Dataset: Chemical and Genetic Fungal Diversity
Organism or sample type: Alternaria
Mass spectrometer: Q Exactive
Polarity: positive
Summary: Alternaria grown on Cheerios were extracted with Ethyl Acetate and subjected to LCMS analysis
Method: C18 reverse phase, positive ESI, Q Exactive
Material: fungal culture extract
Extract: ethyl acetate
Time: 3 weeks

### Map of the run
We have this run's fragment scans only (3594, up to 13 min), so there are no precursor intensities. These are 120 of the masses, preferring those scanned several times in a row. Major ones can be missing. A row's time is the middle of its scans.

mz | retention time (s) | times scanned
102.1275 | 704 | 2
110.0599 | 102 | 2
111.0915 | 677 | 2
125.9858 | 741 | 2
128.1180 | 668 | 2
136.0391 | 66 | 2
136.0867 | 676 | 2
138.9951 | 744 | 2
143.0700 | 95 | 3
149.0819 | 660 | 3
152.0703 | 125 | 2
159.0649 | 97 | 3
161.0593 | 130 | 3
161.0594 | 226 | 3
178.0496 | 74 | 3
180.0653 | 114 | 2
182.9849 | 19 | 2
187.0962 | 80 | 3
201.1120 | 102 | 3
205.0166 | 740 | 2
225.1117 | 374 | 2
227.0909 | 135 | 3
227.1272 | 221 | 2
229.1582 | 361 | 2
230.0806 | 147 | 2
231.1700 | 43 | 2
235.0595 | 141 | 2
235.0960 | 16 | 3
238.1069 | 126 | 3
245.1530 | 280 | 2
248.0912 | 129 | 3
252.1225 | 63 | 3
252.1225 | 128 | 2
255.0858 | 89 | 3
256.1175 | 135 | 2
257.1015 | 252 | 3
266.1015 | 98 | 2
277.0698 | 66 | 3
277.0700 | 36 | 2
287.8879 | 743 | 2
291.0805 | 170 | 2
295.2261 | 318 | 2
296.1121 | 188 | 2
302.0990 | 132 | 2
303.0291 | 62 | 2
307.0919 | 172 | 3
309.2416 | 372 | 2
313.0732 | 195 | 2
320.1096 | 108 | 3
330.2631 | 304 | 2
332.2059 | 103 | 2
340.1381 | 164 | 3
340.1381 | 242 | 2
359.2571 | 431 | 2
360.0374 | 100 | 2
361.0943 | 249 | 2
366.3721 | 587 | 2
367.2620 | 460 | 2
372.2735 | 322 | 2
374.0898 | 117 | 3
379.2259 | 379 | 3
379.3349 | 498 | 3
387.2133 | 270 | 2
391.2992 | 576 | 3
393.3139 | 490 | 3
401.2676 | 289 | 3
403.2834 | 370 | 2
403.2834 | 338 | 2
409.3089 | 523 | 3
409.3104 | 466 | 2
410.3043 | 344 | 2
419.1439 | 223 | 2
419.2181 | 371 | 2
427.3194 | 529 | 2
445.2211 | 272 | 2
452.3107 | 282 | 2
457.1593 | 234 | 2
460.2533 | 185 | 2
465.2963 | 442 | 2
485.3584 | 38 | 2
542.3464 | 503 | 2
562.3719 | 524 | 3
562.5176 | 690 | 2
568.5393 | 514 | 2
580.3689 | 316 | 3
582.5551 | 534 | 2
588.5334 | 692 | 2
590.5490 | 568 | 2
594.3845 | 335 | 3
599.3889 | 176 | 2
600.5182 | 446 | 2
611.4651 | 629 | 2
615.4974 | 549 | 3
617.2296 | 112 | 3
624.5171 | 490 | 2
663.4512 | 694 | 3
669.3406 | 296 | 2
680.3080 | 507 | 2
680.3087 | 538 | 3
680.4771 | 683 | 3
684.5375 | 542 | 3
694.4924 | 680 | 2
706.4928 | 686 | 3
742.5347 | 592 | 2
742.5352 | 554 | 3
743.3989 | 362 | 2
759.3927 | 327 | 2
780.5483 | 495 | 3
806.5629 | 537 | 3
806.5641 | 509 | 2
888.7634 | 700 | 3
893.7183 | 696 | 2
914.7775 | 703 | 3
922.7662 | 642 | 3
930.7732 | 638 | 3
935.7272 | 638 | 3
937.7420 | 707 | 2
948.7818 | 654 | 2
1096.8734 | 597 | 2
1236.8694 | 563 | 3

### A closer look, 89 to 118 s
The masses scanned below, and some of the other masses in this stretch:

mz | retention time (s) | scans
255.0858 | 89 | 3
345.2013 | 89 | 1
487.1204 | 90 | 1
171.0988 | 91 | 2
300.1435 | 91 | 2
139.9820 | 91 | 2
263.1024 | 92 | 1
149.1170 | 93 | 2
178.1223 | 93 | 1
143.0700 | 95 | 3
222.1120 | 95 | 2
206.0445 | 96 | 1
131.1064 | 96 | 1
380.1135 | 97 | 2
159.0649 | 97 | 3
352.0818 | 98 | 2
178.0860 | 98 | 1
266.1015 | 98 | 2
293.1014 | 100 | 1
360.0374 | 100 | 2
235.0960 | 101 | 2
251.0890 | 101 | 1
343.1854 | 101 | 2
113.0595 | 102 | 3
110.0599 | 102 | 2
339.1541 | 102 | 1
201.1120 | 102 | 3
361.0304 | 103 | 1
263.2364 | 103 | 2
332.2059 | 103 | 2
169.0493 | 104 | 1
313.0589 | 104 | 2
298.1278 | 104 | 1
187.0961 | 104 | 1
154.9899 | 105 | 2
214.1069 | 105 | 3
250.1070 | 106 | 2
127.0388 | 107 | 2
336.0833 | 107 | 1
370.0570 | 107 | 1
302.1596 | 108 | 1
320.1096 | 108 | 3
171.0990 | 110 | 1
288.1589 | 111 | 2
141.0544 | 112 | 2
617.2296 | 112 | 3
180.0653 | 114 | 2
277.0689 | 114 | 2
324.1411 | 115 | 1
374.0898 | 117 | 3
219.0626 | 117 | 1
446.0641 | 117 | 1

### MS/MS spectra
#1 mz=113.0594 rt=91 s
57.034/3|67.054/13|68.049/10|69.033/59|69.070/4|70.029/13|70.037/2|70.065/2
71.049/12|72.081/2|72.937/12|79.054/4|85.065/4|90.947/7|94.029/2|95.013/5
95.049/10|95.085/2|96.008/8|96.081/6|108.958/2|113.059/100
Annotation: The ion is C6H9O2+.
Candidates for C6H10O3 [M+H-H2O]+, with the chance of each: (Hydroxyethyl)methacrylate, C=C(C)C(=O)OCCO, p=14%; other, p=86%
Annotated peaks: 113.059 = C6H9O2+ precursor; 95.049 = C6H7O+ (H2O lost); 85.065 = C5H9O+ (CO lost); 71.049 = C4H7O+ (C2H2O lost); 69.070 = C5H9+ (CO2 lost); 69.033 = C4H5O+ (C2H4O lost); 67.054 = C5H7+ (CH2O2 lost); 57.034 = C3H5O+ (C3H4O lost)

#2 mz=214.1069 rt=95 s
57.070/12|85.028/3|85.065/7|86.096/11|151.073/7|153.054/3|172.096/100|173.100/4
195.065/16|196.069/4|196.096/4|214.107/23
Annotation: The ion is C10H16NO4+.
Annotated peaks: 214.107 = C10H16NO4+ precursor; 196.096 = C10H14NO3+ (H2O lost); 172.096 = C8H14NO3+ (C2H2O lost); 86.096 = C5H12N+; 85.065 = C5H9O+; 57.070 = C4H9+

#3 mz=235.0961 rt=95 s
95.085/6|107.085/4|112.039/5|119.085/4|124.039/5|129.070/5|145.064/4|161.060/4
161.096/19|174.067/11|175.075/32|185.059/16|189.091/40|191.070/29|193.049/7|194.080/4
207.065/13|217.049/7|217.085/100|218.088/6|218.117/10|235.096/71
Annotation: The ion is C13H15O4+.
Annotated peaks: 235.096 = C13H15O4+ precursor; 217.085 = C13H13O3+ (H2O lost); 207.065 = C11H11O4+ (C2H4 lost); 193.049 = C10H9O4+ (C3H6 lost); 191.070 = C11H11O3+ (C2H4O lost); 189.091 = C12H13O2+ (CH2O2 lost); 185.059 = C12H9O2+; 175.075 = C11H11O2+ (C2H4O2 lost); 174.067 = C11H10O2+•; 161.096 = C11H13O+ (C2H2O3 lost); 145.064 = C10H9O+ (C3H6O3 lost); 129.070 = C10H9+; 119.085 = C9H11+; 95.085 = C7H11+

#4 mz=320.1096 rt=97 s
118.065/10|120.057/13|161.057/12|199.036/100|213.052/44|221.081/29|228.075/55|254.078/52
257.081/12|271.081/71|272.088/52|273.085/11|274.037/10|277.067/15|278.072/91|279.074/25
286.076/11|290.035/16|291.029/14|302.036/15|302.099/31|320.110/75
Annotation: Ion C14H19NNaO6+, likely [M+Na]+ of C14H19NO6; structure open.
Annotated peaks: 320.110 = C14H19NNaO6+ precursor; 302.099 = C14H17NNaO5+ (H2O lost); 277.067 = C12H14NaO6+ (C2H5N lost); 272.088 = C13H15NNaO4+ (CH4O2 lost); 228.075 = C12H13NaO3+•; 221.081 = C12H13O4+ (C2H6NNaO2 lost); 213.052 = C11H10NaO3+; 199.036 = C10H8NaO3+; 161.057 = C8H10NaO2+; 120.057 = C8H8O+•; 118.065 = C8H8N+

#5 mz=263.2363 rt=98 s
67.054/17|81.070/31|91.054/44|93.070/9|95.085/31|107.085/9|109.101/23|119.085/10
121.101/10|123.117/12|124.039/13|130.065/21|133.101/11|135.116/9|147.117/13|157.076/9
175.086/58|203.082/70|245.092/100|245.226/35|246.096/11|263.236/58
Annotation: The ion is C18H31O+.

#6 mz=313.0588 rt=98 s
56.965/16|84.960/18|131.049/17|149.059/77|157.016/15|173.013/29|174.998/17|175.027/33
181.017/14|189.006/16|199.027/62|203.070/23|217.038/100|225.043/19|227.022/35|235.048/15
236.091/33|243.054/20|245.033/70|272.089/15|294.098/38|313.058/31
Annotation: Likely calcium adduct ion: CaC9H20NO6Cl+.

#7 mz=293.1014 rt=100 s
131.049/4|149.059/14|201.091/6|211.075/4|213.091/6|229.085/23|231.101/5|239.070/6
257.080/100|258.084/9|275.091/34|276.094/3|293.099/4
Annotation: Formula C15H16O6, ion [M+H]+. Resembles Altenuene (COc1cc(O)c2c(c1)C1=CC(O)C(O)CC1(C)OC2=O) but not peak for peak; possibly an isomer. (Organoheterocyclic compounds > Benzopyrans).
Annotated peaks: 293.099 = C15H17O6+ precursor; 275.091 = C15H15O5+ (H2O lost); 257.080 = C15H13O4+ (2 H2O lost); 239.070 = C15H11O3+ (3 H2O lost); 231.101 = C14H15O3+ (CH2O3 lost); 229.085 = C14H13O3+ (CH2O2 + H2O lost); 213.091 = C14H13O2+ (CH4O4 lost); 211.075 = C14H11O2+; 201.091 = C13H13O2+ (C2H4O4 lost)

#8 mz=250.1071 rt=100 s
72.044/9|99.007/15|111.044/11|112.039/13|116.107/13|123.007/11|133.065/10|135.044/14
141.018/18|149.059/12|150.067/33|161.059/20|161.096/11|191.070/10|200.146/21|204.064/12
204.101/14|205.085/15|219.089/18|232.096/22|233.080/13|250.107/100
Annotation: The ion is C13H16NO4+.
Annotated peaks: 250.107 = C13H16NO4+ precursor; 233.080 = C13H13O4+ (NH3 lost); 232.096 = C13H14NO3+ (H2O lost); 219.089 = C12H13NO3+•; 205.085 = C12H13O3+ (CH3NO lost); 204.101 = C12H14NO2+ (CH2O2 lost); 204.064 = C11H10NO3+ (C2H6O lost); 191.070 = C11H11O3+ (C2H5NO lost); 161.096 = C11H13O+ (C2H3NO3 lost); 161.059 = C10H9O2+ (C3H7NO2 lost); 150.067 = C9H10O2+•; 149.059 = C9H9O2+; 141.018 = C6H5O4+; 135.044 = C8H7O2+; 133.065 = C9H9O+; 112.039 = C5H6NO2+; 111.044 = C6H7O2+; 99.007 = C4H3O3+; 72.044 = C3H6NO+

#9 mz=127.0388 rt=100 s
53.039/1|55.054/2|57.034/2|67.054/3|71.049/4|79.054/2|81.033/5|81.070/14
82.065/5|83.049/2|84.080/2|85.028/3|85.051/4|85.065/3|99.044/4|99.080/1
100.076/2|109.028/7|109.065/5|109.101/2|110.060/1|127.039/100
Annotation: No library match. No formula scored well. Losses from the precursor: H2O to 109.028, CO to 99.044, C2H2O to 85.028, CH2O2 to 81.033. Fragments with one fitting formula: 109.028 C6H5O2+, 99.044 C5H7O2+, 85.028 C4H5O2+, 83.049 C5H7O+, 81.033 C5H5O+, 79.054 C6H7+, 71.049 C4H7O+, 67.054 C5H7+, 57.034 C3H5O+, 55.054 C4H7+, 53.039 C4H5+.

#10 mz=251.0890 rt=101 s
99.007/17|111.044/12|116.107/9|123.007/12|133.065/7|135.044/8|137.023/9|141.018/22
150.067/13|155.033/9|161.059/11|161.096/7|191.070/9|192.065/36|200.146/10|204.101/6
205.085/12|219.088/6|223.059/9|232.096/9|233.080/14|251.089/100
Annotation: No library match. No formula scored well. Losses from the precursor: CH2O2 to 205.085. Fragments with one fitting formula: 155.033 C7H7O4+, 141.018 C6H5O4+, 116.107 C6H14NO+, 111.044 C6H7O2+, 99.007 C4H3O3+.

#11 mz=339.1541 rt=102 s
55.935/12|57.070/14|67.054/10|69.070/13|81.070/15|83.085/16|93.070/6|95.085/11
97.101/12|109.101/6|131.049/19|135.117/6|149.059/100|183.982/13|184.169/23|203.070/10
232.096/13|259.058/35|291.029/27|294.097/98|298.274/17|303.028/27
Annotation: Tentative composition C16H23N2O6+.
Annotated peaks: 294.097 = C14H16NO6+ (C2H7N lost); 232.096 = C13H14NO3+; 203.070 = C12H11O3+; 149.059 = C9H9O2+; 135.117 = C10H15+; 131.049 = C9H7O+; 109.101 = C8H13+; 97.101 = C7H13+; 95.085 = C7H11+; 93.070 = C7H9+; 83.085 = C6H11+; 81.070 = C6H9+; 69.070 = C5H9+; 67.054 = C5H7+; 57.070 = C4H9+

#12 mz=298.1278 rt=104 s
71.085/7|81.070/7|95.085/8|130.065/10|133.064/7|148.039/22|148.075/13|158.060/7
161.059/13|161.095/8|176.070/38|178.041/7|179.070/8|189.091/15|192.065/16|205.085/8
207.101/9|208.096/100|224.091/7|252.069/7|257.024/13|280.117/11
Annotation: Tentatively Triticone E, CCC=C1C=CC(=O)C(O)C12C(=O)N(OC)C(C)(O)C2O (C14H19NO6, [M+H]+).
Candidates for C14H19NO6 [M+H]+, with the chance of each: Triticone E, CCC=C1C=CC(=O)C(O)C12C(=O)N(OC)C(C)(O)C2O, p=50%; other, p=50%
Annotated peaks: 280.117 = C14H18NO5+ (H2O lost); 224.091 = C11H14NO4+ (C3H6O2 lost); 208.096 = C11H14NO3+ (C3H6O3 lost); 207.101 = C12H15O3+ (C2H5NO3 lost); 205.085 = C12H13O3+ (C2H7NO3 lost); 192.065 = C10H10NO3+; 189.091 = C12H13O2+; 179.070 = C10H11O3+; 176.070 = C10H10NO2+; 161.095 = C11H13O+; 161.059 = C10H9O2+; 158.060 = C10H8NO+; 148.075 = C9H10NO+; 148.039 = C8H6NO2+; 133.064 = C9H9O+; 130.065 = C9H8N+; 95.085 = C7H11+; 81.070 = C6H9+; 71.085 = C5H11+

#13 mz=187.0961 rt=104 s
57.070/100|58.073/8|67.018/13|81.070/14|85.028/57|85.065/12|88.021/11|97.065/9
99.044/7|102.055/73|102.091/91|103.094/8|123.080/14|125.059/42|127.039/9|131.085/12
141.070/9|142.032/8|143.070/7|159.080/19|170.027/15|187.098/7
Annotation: Ion C9H15O4+, likely [M+H]+ of C9H14O4; structure open.
Annotated peaks: 187.098 = C9H15O4+ precursor; 143.070 = C7H11O3+ (C2H4O lost); 127.039 = C6H7O3+ (C3H8O lost); 125.059 = C7H9O2+ (C2H6O2 lost); 123.080 = C8H11O+ (CH2O2 + H2O lost); 99.044 = C5H7O2+ (C4H8O2 lost); 97.065 = C6H9O+ (C3H6O3 lost); 85.065 = C5H9O+; 85.028 = C4H5O2+; 81.070 = C6H9+; 67.018 = C4H3O+; 57.070 = C4H9+

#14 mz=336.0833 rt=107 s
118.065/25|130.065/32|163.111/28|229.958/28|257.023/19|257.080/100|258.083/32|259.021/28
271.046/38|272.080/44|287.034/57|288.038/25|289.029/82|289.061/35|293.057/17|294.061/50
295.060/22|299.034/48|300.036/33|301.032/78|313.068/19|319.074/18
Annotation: Appears at about the same time as scan 4, and together they fit one molecule, C14H19NO6, as [M+Na]+ there and [M+K]+ here. From this scan alone: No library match. No formula scored well. Fragments with one fitting formula: 130.065 C9H8N+, 118.065 C8H8N+. Possible markers: 130.065 (indole methylene).

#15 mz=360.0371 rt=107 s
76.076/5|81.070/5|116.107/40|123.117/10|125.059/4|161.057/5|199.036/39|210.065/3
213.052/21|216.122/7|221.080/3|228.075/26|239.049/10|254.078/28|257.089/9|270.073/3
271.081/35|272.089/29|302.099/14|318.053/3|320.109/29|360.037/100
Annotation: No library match. No formula scored well. Fragments with one fitting formula: 125.059 C7H9O2+, 123.117 C9H15+, 116.107 C6H14NO+, 81.070 C6H9+, 76.076 C3H10NO+.

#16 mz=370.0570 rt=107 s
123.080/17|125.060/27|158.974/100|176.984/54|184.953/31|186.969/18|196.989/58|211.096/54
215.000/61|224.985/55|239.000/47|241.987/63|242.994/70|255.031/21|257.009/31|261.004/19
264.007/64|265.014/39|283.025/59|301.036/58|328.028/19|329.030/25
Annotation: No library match. No formula scored well. Fragments with one fitting formula: 125.060 C7H9O2+, 123.080 C8H11O+.

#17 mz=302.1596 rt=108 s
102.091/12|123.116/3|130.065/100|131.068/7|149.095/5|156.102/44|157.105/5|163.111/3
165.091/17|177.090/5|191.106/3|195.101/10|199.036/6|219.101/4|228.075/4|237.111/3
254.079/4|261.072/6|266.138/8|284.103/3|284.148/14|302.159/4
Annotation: Tentative composition C14H24NO6+. A better scan would help confirm this.
Annotated peaks: 302.159 = C14H24NO6+ precursor; 284.148 = C14H22NO5+ (H2O lost); 266.138 = C14H20NO4+ (2 H2O lost); 219.101 = C13H15O3+; 195.101 = C11H15O3+; 177.090 = C11H13O2+; 165.091 = C10H13O2+; 156.102 = C8H14NO2+; 149.095 = C10H13O+; 130.065 = C9H8N+; 102.091 = C5H12NO+

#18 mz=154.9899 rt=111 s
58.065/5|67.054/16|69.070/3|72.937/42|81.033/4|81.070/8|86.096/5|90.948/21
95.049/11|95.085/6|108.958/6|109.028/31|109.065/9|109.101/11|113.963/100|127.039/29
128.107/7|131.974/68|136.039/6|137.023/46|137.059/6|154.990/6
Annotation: Likely iron adduct ion: FeC4H7N2O+.

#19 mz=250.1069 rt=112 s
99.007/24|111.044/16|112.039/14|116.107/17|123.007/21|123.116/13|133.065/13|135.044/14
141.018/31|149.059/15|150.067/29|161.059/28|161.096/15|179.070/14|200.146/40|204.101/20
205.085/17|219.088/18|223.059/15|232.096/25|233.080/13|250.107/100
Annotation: The ion is C13H16NO4+.
Annotated peaks: 250.107 = C13H16NO4+ precursor; 233.080 = C13H13O4+ (NH3 lost); 232.096 = C13H14NO3+ (H2O lost); 219.088 = C12H13NO3+•; 205.085 = C12H13O3+ (CH3NO lost); 204.101 = C12H14NO2+ (CH2O2 lost); 179.070 = C10H11O3+ (C3H5NO lost); 161.096 = C11H13O+ (C2H3NO3 lost); 161.059 = C10H9O2+ (C3H7NO2 lost); 150.067 = C9H10O2+•; 149.059 = C9H9O2+; 141.018 = C6H5O4+; 135.044 = C8H7O2+; 133.065 = C9H9O+; 112.039 = C5H6NO2+; 111.044 = C6H7O2+; 99.007 = C4H3O3+

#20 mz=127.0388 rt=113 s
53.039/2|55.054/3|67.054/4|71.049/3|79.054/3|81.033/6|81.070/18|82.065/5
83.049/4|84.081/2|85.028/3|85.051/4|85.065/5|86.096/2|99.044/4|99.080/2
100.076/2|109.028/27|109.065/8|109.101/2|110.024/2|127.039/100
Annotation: The ion is C6H7O3+.
Annotated peaks: 127.039 = C6H7O3+ precursor; 109.028 = C6H5O2+ (H2O lost); 99.044 = C5H7O2+ (CO lost); 85.028 = C4H5O2+ (C2H2O lost); 83.049 = C5H7O+ (CO2 lost); 81.033 = C5H5O+ (CH2O2 lost); 71.049 = C4H7O+ (C2O2 lost); 55.054 = C4H7+ (C2O3 lost); 53.039 = C4H5+ (C2H2O3 lost)

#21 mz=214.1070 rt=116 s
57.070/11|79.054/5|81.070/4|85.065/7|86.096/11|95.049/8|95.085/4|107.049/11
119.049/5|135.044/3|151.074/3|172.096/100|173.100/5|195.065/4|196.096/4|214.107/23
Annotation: The ion is C10H16NO4+.
Annotated peaks: 214.107 = C10H16NO4+ precursor; 172.096 = C8H14NO3+ (C2H2O lost); 119.049 = C8H7O+; 107.049 = C7H7O+; 95.085 = C7H11+; 95.049 = C6H7O+; 85.065 = C5H9O+; 79.054 = C6H7+; 57.070 = C4H9+

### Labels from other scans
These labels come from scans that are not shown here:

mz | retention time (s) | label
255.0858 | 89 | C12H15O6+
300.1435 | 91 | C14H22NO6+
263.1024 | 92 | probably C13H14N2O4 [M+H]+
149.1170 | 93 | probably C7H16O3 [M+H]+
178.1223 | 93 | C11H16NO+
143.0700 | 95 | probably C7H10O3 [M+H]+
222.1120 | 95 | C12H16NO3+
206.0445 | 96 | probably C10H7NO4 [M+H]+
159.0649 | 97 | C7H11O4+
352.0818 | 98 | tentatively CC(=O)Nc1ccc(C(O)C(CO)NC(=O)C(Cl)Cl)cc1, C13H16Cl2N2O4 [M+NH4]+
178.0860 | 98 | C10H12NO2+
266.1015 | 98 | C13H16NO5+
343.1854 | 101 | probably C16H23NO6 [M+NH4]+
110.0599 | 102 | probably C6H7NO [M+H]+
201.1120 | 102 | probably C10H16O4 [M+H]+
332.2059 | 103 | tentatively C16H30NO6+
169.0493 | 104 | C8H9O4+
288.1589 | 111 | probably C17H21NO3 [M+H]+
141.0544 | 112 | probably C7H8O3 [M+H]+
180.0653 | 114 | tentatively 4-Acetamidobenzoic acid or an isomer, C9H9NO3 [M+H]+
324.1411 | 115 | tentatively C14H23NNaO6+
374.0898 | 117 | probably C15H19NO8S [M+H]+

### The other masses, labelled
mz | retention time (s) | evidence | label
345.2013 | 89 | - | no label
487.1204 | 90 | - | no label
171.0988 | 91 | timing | probably [M+Na]+ of the molecule that gives 149.1170 (C7H16O3)
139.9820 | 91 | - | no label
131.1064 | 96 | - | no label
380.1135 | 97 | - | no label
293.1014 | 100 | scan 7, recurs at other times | tentatively Altenuene or an isomer, C15H16O6 [M+H]+ (perhaps background, or a peak's tail)
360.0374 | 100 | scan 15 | no label
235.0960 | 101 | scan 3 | C13H15O4+
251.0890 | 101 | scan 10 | no label
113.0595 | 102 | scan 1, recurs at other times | C6H9O2+ (perhaps background, or a peak's tail)
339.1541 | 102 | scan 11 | tentatively C16H23N2O6+
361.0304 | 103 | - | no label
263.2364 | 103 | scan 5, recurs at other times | probably C18H31O+ (perhaps background, or a peak's tail)
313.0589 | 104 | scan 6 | probably a calcium adduct ion
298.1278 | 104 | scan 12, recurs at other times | tentatively Triticone E, C14H19NO6 [M+H]+ (perhaps background, or a peak's tail)
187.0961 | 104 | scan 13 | probably C9H14O4 [M+H]+
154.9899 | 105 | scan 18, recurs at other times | probably an iron adduct ion (perhaps background, or a peak's tail)
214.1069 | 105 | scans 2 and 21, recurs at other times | C10H16NO4+ (perhaps background, or a peak's tail)
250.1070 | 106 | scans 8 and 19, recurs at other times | C13H16NO4+ (perhaps background, or a peak's tail)
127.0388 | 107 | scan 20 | C6H7O3+
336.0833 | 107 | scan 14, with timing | probably [M+K]+ of the molecule that gives 320.1096 (C14H19NO6)
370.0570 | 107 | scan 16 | no label
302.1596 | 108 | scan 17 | tentatively C14H24NO6+
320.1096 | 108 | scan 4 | probably C14H19NO6 [M+Na]+
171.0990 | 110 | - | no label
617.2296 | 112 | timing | probably [2M+Na]+ of the molecule that gives 320.1096 (C14H19NO6)
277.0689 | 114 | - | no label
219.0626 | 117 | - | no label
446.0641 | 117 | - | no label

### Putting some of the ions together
- At 93 s, 2 masses probably come from one molecule, C7H16O3: 149.1170 [M+H]+ and 171.0988 [M+Na]+.
- At 108 s, 3 masses probably come from one molecule, C14H19NO6: 320.1096 [M+Na]+, 336.0833 [M+K]+ and 617.2296 [2M+Na]+.